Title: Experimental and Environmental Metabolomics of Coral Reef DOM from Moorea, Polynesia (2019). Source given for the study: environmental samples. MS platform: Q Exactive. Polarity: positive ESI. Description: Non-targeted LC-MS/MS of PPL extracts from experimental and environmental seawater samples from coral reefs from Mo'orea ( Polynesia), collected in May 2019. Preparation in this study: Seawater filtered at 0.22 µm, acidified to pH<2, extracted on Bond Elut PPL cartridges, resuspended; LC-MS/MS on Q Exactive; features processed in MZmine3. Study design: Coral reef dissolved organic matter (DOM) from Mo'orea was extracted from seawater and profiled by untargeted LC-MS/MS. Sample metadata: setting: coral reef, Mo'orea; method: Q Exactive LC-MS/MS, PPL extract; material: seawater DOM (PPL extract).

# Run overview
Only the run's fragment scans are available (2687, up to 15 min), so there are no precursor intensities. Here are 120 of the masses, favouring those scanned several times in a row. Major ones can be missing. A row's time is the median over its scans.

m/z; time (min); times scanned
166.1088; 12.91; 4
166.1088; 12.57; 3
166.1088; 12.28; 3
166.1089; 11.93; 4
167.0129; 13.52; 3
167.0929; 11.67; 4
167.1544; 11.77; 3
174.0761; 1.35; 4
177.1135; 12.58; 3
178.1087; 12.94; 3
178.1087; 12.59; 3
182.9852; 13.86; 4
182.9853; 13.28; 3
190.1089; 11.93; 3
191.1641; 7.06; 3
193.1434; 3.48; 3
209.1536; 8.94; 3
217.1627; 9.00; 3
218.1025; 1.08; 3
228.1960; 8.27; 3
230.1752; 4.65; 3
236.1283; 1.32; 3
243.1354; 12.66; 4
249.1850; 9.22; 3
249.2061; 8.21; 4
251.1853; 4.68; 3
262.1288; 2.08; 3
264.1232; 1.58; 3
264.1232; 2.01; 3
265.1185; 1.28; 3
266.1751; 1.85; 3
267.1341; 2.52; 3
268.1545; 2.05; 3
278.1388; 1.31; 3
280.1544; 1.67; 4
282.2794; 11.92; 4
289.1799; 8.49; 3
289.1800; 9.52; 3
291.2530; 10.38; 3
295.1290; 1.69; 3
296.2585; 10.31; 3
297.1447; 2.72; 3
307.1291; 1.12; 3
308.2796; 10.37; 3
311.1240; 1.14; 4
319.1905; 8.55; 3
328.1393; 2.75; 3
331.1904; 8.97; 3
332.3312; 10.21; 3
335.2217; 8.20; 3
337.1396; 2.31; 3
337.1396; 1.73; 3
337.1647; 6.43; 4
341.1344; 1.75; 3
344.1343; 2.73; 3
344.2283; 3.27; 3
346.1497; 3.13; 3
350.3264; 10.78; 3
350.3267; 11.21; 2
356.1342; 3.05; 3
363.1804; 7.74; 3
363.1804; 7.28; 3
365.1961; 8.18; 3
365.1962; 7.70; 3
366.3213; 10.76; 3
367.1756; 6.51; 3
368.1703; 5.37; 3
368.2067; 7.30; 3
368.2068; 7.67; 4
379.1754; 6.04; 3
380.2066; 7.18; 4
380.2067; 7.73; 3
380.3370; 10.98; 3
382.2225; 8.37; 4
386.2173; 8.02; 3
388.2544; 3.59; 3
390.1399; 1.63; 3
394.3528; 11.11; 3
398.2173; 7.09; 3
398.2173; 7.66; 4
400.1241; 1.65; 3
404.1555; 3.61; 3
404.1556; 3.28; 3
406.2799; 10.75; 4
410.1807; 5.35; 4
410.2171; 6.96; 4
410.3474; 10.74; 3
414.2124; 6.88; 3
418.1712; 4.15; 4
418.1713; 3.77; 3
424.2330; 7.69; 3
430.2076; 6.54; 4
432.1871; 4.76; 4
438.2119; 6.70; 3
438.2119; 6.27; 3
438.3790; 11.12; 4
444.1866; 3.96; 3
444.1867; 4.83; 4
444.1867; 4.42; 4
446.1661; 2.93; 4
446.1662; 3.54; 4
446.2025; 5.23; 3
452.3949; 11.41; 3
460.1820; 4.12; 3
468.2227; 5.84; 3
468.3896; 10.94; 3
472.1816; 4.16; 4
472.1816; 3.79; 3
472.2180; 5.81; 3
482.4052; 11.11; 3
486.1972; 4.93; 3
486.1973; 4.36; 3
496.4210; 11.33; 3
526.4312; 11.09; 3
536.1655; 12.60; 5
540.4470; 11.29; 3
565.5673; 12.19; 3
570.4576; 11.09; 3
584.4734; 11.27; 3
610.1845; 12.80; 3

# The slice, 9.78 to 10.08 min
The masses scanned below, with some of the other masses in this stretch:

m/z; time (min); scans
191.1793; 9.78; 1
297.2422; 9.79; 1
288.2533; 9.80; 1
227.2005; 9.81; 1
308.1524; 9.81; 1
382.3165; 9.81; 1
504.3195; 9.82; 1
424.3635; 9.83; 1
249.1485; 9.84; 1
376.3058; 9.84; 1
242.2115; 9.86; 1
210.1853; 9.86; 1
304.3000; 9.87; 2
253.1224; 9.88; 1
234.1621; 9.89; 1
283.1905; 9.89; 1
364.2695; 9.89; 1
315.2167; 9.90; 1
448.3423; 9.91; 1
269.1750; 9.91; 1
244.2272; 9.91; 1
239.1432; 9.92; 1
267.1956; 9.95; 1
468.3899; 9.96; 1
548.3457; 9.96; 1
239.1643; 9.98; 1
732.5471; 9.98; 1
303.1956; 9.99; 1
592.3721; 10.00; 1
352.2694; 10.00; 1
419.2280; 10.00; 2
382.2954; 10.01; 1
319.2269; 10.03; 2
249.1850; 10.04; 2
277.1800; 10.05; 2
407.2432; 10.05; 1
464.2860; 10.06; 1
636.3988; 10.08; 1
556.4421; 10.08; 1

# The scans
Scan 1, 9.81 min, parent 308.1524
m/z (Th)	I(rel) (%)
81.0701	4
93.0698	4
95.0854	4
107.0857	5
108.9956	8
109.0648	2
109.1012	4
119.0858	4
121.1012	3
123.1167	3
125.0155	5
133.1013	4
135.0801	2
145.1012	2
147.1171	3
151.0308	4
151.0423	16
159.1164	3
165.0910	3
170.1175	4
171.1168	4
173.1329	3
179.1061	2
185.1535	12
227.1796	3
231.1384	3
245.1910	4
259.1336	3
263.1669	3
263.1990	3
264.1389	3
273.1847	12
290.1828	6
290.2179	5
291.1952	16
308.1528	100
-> Small ions: 173.1329 C13H17+, 171.1168 C13H15+, 170.1175 C9H16NO2+, 147.1171 C11H15+, 145.1012 C11H13+, 135.0801 C9H11O+, 133.1013 C10H13+, 123.1167 C9H15+, 121.1012 C9H13+, 119.0858 C9H11+, 109.1012 C8H13+, 109.0648 C7H9O+, 107.0857 C8H11+, 95.0854 C7H11+, 93.0698 C7H9+, 81.0701 C6H9+. No formula scored well. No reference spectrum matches.

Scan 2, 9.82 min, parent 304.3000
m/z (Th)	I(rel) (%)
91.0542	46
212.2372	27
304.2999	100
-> Benzododecinium, CCCCCCCCCCCC[N+](C)(C)Cc1ccccc1 or a close isomer (C21H38N, [M]+). Class: Benzene and substituted derivatives.
Fragment ions: 91.0542 C7H7+; 212.2372 C14H30N+ (loss of C7H8); 304.2999 C21H38N+ precursor

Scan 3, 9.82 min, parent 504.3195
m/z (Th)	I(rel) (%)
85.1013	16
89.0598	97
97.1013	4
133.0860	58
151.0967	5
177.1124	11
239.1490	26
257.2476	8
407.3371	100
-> Likely C12-alkyl-5-ethoxy-sulfate, CCCCCCCCCCCCOCCOCCOCCOCCOCCOS(=O)(=O)O or a close isomer (C22H46O9S, [M+NH4]+). Class: Organic sulfuric acids and derivatives.
Fragment ions: 85.1013 C6H13+; 89.0598 C4H9O2+; 97.1013 C7H13+; 133.0860 C6H13O3+; 151.0967 C6H15O4+; 177.1124 C8H17O4+; 239.1490 C10H23O6+; 257.2476 C16H33O2+; 407.3371 C22H47O6+ (loss of H3NO3S)

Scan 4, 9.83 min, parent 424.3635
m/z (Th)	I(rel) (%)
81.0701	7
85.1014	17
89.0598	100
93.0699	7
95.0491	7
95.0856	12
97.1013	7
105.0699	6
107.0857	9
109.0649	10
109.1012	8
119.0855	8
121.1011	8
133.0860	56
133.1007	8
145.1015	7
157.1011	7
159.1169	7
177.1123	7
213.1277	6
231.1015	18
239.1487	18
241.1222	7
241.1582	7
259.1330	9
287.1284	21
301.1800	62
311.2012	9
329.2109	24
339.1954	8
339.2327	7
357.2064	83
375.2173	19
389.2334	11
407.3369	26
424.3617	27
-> Composition C22H50NO6+; not identified further. A better scan would help confirm this.

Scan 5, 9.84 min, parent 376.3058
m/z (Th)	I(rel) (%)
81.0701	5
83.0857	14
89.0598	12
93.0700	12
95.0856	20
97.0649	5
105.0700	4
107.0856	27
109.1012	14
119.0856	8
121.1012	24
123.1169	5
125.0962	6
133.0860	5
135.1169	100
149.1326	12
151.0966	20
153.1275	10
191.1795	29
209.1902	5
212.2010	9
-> Ion C20H42NO5+, likely [M+NH4]+ of C20H38O5; structure open.
Fragment ions: 81.0701 C6H9+; 83.0857 C6H11+; 93.0700 C7H9+; 95.0856 C7H11+; 97.0649 C6H9O+; 105.0700 C8H9+; 107.0856 C8H11+; 109.1012 C8H13+; 119.0856 C9H11+; 121.1012 C9H13+; 123.1169 C9H15+; 125.0962 C8H13O+; 135.1169 C10H15+; 149.1326 C11H17+; 151.0966 C6H15O4+; 153.1275 C10H17O+; 191.1795 C14H23+; 212.2010 C13H26NO+

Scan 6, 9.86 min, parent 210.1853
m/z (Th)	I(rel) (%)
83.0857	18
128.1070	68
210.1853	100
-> Ion C13H24NO+, likely [M+H]+ of C13H23NO; structure open.
Possible structures for C13H23NO [M+H]+ (probability): N,N-dicyclohexylformamide, O=CN(C1CCCCC1)C1CCCCC1, p=40%; N-cyclohexylcyclohexanecarboxamide, O=C(NC1CCCCC1)C1CCCCC1, p=7%; none of these, p=53%
Fragment ions: 83.0857 C6H11+; 128.1070 C7H14NO+ (loss of C6H10); 210.1853 C13H24NO+ precursor

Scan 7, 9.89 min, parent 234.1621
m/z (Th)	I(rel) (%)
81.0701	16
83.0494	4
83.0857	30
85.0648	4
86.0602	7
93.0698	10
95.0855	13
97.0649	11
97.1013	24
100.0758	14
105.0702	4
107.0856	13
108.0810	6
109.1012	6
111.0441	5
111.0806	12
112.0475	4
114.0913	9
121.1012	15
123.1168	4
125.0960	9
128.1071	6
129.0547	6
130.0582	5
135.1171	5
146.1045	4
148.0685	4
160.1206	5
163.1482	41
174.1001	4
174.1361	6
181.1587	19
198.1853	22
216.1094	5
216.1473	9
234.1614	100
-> Tentative composition C12H25ClNO+.
Fragment ions: 81.0701 C6H9+; 83.0494 C5H7O+; 83.0857 C6H11+; 85.0648 C5H9O+; 86.0602 C4H8NO+; 93.0698 C7H9+; 95.0855 C7H11+; 97.0649 C6H9O+; 97.1013 C7H13+; 100.0758 C5H10NO+; 107.0856 C8H11+; 109.1012 C8H13+; 111.0806 C7H11O+; 114.0913 C6H12NO+; 121.1012 C9H13+; 123.1168 C9H15+; 125.0960 C8H13O+; 128.1071 C7H14NO+; 198.1853 C12H24NO+ (loss of HCl); 234.1614 C12H25ClNO+ precursor

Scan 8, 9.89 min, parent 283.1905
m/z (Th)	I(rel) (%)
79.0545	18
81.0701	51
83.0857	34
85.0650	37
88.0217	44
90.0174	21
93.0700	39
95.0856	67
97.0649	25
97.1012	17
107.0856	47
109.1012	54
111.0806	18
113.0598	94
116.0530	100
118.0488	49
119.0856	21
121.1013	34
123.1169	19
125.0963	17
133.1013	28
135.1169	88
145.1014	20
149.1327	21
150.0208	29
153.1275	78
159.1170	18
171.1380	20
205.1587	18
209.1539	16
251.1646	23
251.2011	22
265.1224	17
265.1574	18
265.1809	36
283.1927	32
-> Composition C16H27O4+; not identified further.
Fragment ions: 79.0545 C6H7+; 81.0701 C6H9+; 83.0857 C6H11+; 85.0650 C5H9O+; 93.0700 C7H9+; 95.0856 C7H11+; 97.0649 C6H9O+; 97.1012 C7H13+; 107.0856 C8H11+; 109.1012 C8H13+; 111.0806 C7H11O+; 113.0598 C6H9O2+; 119.0856 C9H11+; 121.1013 C9H13+; 123.1169 C9H15+; 125.0963 C8H13O+; 133.1013 C10H13+; 135.1169 C10H15+; 145.1014 C11H13+; 149.1327 C11H17+; 153.1275 C10H17O+; 171.1380 C10H19O2+; 205.1587 C14H21O+ (loss of C2H6O3); 209.1539 C13H21O2+ (loss of C3H6O2); 251.1646 C15H23O3+ (loss of CH4O); 265.1809 C16H25O3+ (loss of H2O); 283.1927 C16H27O4+ precursor

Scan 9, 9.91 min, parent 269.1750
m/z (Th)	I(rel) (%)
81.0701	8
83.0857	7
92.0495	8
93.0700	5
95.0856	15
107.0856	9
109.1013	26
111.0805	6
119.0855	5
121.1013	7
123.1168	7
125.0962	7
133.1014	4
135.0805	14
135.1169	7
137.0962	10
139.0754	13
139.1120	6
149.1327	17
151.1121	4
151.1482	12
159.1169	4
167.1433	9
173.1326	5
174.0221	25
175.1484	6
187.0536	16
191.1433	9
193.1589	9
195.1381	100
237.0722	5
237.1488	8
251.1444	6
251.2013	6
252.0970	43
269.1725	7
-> Ion C15H25O4+, likely [M+H]+ of C15H24O4; structure open.
Fragment ions: 81.0701 C6H9+; 83.0857 C6H11+; 93.0700 C7H9+; 95.0856 C7H11+; 107.0856 C8H11+; 109.1013 C8H13+; 111.0805 C7H11O+; 119.0855 C9H11+; 121.1013 C9H13+; 123.1168 C9H15+; 125.0962 C8H13O+; 133.1014 C10H13+; 135.0805 C9H11O+; 135.1169 C10H15+; 137.0962 C9H13O+; 139.0754 C8H11O2+; 139.1120 C9H15O+; 149.1327 C11H17+; 151.1121 C10H15O+; 151.1482 C11H19+; 159.1169 C12H15+; 167.1433 C11H19O+; 173.1326 C13H17+; 175.1484 C13H19+ (loss of C2H6O4); 191.1433 C13H19O+ (loss of C2H6O3); 193.1589 C13H21O+ (loss of C2H4O3); 195.1381 C12H19O2+ (loss of C3H6O2); 237.1488 C14H21O3+ (loss of CH4O); 269.1725 C15H25O4+ precursor

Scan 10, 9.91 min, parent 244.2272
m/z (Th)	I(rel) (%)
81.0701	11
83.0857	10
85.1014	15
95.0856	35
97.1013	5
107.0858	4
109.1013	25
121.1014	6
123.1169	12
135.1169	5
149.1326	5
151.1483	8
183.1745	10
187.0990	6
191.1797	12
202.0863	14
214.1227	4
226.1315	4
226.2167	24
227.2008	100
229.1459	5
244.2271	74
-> [M+H]+ of C14H29NO2; a weak lead is N-(3-hydroxypropyl)undecanamide, CCCCCCCCCCC(=O)NCCCO or something close to it. Class: Organonitrogen compounds.
Fragment ions: 81.0701 C6H9+; 83.0857 C6H11+; 85.1014 C6H13+; 95.0856 C7H11+; 97.1013 C7H13+; 107.0858 C8H11+; 109.1013 C8H13+; 121.1014 C9H13+; 123.1169 C9H15+; 149.1326 C11H17+; 151.1483 C11H19+; 183.1745 C12H23O+ (loss of C2H7NO); 191.1797 C14H23+ (loss of 2 H2O + NH3); 226.2167 C14H28NO+ (loss of H2O); 227.2008 C14H27O2+ (loss of NH3); 244.2271 C14H30NO2+ precursor

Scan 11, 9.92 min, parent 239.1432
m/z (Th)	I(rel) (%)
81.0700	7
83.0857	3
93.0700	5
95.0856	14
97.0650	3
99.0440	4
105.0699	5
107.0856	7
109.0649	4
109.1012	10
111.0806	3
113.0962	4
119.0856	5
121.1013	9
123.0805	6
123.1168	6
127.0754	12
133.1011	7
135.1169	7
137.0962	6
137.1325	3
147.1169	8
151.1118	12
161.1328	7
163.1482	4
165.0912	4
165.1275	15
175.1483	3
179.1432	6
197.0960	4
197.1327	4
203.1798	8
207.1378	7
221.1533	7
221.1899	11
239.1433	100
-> Tentative composition C17H19O+.
Fragment ions: 81.0700 C6H9+; 83.0857 C6H11+; 93.0700 C7H9+; 95.0856 C7H11+; 97.0650 C6H9O+; 105.0699 C8H9+; 107.0856 C8H11+; 109.0649 C7H9O+; 109.1012 C8H13+; 111.0806 C7H11O+; 113.0962 C7H13O+; 119.0856 C9H11+; 121.1013 C9H13+; 123.0805 C8H11O+; 123.1168 C9H15+; 133.1011 C10H13+; 135.1169 C10H15+; 137.0962 C9H13O+; 147.1169 C11H15+ (loss of C6H4O); 151.1118 C10H15O+ (loss of C7H4); 197.0960 C14H13O+ (loss of C3H6); 197.1327 C15H17+ (loss of C2H2O); 239.1433 C17H19O+ precursor

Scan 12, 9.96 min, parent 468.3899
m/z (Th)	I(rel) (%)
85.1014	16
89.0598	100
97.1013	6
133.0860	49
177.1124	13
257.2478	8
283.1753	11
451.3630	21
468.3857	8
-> Ion C24H54NO7+, likely [M+NH4]+ of C24H50O7; structure open. Class: Organooxygen compounds.
Possible structures for C24H50O7 [M+NH4]+ (probability): Hexaethylene glycol monododecyl ether, CCCCCCCCCCCCOCCOCCOCCOCCOCCOCCO, p=38%; CCCCCCCCCCC(C)OCCOCCOCCOCCOCCOCCO (in silico), p=5%; none of these, p=57%
Fragment ions: 85.1014 C6H13+; 97.1013 C7H13+; 257.2478 C16H33O2+; 283.1753 C12H27O7+; 451.3630 C24H51O7+ (loss of NH3); 468.3857 C24H54NO7+ precursor

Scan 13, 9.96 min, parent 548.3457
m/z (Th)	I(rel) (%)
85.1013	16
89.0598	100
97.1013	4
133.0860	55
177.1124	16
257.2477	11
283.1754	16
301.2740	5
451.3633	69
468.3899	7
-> [M+NH4]+ of C24H50O10S; a weak lead is CCCCCCCCCCCCOCCOCCOCCOCCOCCOCCOS(=O)(=O)O or something close to it. Class: Organic sulfuric acids and derivatives.
Fragment ions: 85.1013 C6H13+; 89.0598 C4H9O2+; 97.1013 C7H13+; 133.0860 C6H13O3+; 177.1124 C8H17O4+; 257.2477 C16H33O2+; 283.1754 C12H27O7+; 301.2740 C18H37O3+; 451.3633 C24H51O7+ (loss of H3NO3S)

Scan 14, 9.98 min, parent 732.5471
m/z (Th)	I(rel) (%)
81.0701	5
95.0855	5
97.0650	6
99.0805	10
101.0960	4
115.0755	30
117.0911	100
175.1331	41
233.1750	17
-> [M+NH4]+ of C36H74O13; best candidate, uncertain: PPG (12), CC(O)COC(C)COC(C)COC(C)COC(C)COC(C)COC(C)COC(C)COC(C)COC(C)COC(C)COC(C)CO. Class: Organooxygen compounds.
Possible structures for C36H74O13 [M+NH4]+ (probability): PPG (12), CC(O)COC(C)COC(C)COC(C)COC(C)COC(C)COC(C)COC(C)COC(C)COC(C)COC(C)COC(C)CO, p=67%; OCCCOCCCOCCCOCCCOCCCOCCCOCCCOCCCOCCCOCCCOCCCOCCCO, p=5%; none of these, p=28%
Fragment ions: 81.0701 C6H9+; 95.0855 C7H11+; 97.0650 C6H9O+; 99.0805 C6H11O+; 101.0960 C6H13O+; 115.0755 C6H11O2+; 117.0911 C6H13O2+; 175.1331 C9H19O3+; 233.1750 C12H25O4+

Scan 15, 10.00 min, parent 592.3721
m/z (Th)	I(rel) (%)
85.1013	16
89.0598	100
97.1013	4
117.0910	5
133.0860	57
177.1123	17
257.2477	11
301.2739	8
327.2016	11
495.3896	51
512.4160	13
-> [M+NH4]+ of C26H54O11S; a weak lead is CCCCCCCCCCCCOCCOCCOCCOCCOCCOCCOCCOS(=O)(=O)O or something close to it.
Fragment ions: 85.1013 C6H13+; 89.0598 C4H9O2+; 97.1013 C7H13+; 117.0910 C6H13O2+; 133.0860 C6H13O3+; 177.1123 C8H17O4+; 257.2477 C16H33O2+; 301.2739 C18H37O3+; 327.2016 C14H31O8+; 495.3896 C26H55O8+ (loss of H3NO3S)

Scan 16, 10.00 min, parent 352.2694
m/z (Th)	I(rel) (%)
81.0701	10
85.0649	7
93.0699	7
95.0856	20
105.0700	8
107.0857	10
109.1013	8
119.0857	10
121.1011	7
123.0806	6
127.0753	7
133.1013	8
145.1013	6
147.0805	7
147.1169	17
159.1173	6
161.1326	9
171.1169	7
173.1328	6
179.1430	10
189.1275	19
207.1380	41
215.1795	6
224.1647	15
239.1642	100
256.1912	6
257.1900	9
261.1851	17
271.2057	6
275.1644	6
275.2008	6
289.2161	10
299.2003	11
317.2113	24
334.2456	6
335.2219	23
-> Tentative composition C17H38NO6+. Another ion of the same compound would help confirm this.
Fragment ions: 81.0701 C6H9+; 85.0649 C5H9O+; 93.0699 C7H9+; 95.0856 C7H11+; 105.0700 C8H9+; 107.0857 C8H11+; 109.1013 C8H13+; 119.0857 C9H11+; 121.1011 C9H13+; 123.0806 C8H11O+; 127.0753 C7H11O2+; 133.1013 C10H13+; 145.1013 C11H13+; 147.0805 C10H11O+; 147.1169 C11H15+; 159.1173 C12H15+; 161.1326 C12H17+; 171.1169 C13H15+; 173.1328 C13H17+; 179.1430 C12H19O+; 189.1275 C13H17O+; 239.1642 C14H23O3+; 256.1912 C14H26NO3+

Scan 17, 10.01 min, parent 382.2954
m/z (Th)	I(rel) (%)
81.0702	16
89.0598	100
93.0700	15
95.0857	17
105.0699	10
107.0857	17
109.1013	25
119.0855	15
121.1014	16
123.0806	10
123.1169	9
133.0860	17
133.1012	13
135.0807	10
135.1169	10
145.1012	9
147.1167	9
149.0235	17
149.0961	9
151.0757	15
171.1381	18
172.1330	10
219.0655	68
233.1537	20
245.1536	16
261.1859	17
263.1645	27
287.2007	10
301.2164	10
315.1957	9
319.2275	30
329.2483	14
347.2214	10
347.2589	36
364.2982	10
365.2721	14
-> Ion C22H40NO4+, likely [M+NH4]+ of C22H36O4; structure open.
Fragment ions: 81.0702 C6H9+; 93.0700 C7H9+; 95.0857 C7H11+; 105.0699 C8H9+; 107.0857 C8H11+; 109.1013 C8H13+; 119.0855 C9H11+; 121.1014 C9H13+; 123.0806 C8H11O+; 123.1169 C9H15+; 133.1012 C10H13+; 135.0807 C9H11O+; 135.1169 C10H15+; 145.1012 C11H13+; 147.1167 C11H15+; 149.0235 C8H5O3+; 149.0961 C10H13O+; 151.0757 C9H11O2+; 171.1381 C10H19O2+; 172.1330 C9H18NO2+; 287.2007 C19H27O2+; 301.2164 C20H29O2+; 319.2275 C20H31O3+; 329.2483 C22H33O2+ (loss of 2 H2O + NH3); 347.2589 C22H35O3+ (loss of H2O + NH3)

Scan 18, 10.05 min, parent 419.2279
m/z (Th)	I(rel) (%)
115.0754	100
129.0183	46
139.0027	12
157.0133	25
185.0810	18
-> [M+H]+ of C20H34O9; a weak lead is CCCCOC(=O)COC(=O)CC(O)(CC(=O)OCCCC)C(=O)OCCCC or something close to it. Class: Carboxylic acids and derivatives.
Fragment ions: 115.0754 C6H11O2+; 129.0183 C5H5O4+; 157.0133 C6H5O5+; 185.0810 C9H13O4+

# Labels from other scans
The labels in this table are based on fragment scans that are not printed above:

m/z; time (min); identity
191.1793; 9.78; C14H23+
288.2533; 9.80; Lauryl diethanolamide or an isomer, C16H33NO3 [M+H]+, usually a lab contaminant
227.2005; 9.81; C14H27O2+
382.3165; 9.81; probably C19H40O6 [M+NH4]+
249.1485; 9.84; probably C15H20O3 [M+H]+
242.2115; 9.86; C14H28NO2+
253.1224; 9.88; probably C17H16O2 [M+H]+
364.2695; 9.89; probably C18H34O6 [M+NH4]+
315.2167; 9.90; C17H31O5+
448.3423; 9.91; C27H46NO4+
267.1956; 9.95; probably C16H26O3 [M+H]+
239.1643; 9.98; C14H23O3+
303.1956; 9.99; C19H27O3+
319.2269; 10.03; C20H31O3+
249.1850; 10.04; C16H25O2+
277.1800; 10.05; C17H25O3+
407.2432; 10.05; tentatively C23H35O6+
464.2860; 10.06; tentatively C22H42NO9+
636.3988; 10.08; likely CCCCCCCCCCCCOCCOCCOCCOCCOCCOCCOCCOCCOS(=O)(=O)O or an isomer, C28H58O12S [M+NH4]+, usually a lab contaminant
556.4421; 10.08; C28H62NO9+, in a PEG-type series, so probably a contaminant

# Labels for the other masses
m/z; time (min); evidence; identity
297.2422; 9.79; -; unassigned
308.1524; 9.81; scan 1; unassigned
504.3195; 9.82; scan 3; likely C12-alkyl-5-ethoxy-sulfate or an isomer, C22H46O9S [M+NH4]+, usually a lab contaminant
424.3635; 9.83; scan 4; probably C22H50NO6+, in a PEG-type series, so probably a contaminant
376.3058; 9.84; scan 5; probably C20H38O5 [M+NH4]+
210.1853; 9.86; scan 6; probably C13H23NO [M+H]+
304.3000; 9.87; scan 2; Benzododecinium or an isomer, C21H38N [M]+, usually a lab contaminant
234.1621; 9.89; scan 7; tentatively C12H25ClNO+
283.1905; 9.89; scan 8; C16H27O4+
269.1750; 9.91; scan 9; probably C15H24O4 [M+H]+
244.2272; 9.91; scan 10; tentatively N-(3-hydroxypropyl)undecanamide or an isomer, C14H29NO2 [M+H]+
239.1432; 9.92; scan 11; tentatively C17H19O+
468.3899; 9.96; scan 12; probably C24H50O7 [M+NH4]+, in a PEG-type series, so probably a contaminant
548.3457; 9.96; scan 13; tentatively CCCCCCCCCCCCOCCOCCOCCOCCOCCOCCOS(=O)(=O)O or an isomer, C24H50O10S [M+NH4]+, usually a lab contaminant
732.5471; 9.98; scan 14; tentatively PPG (12), C36H74O13 [M+NH4]+, usually a lab contaminant
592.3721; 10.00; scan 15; tentatively CCCCCCCCCCCCOCCOCCOCCOCCOCCOCCOCCOS(=O)(=O)O or an isomer, C26H54O11S [M+NH4]+, usually a lab contaminant
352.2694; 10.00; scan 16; tentatively C17H38NO6+
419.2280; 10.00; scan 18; tentatively CCCCOC(=O)COC(=O)CC(O)(CC(=O)OCCCC)C(=O)OCCCC or an isomer, C20H34O9 [M+H]+, usually a lab contaminant
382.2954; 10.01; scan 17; probably C22H36O4 [M+NH4]+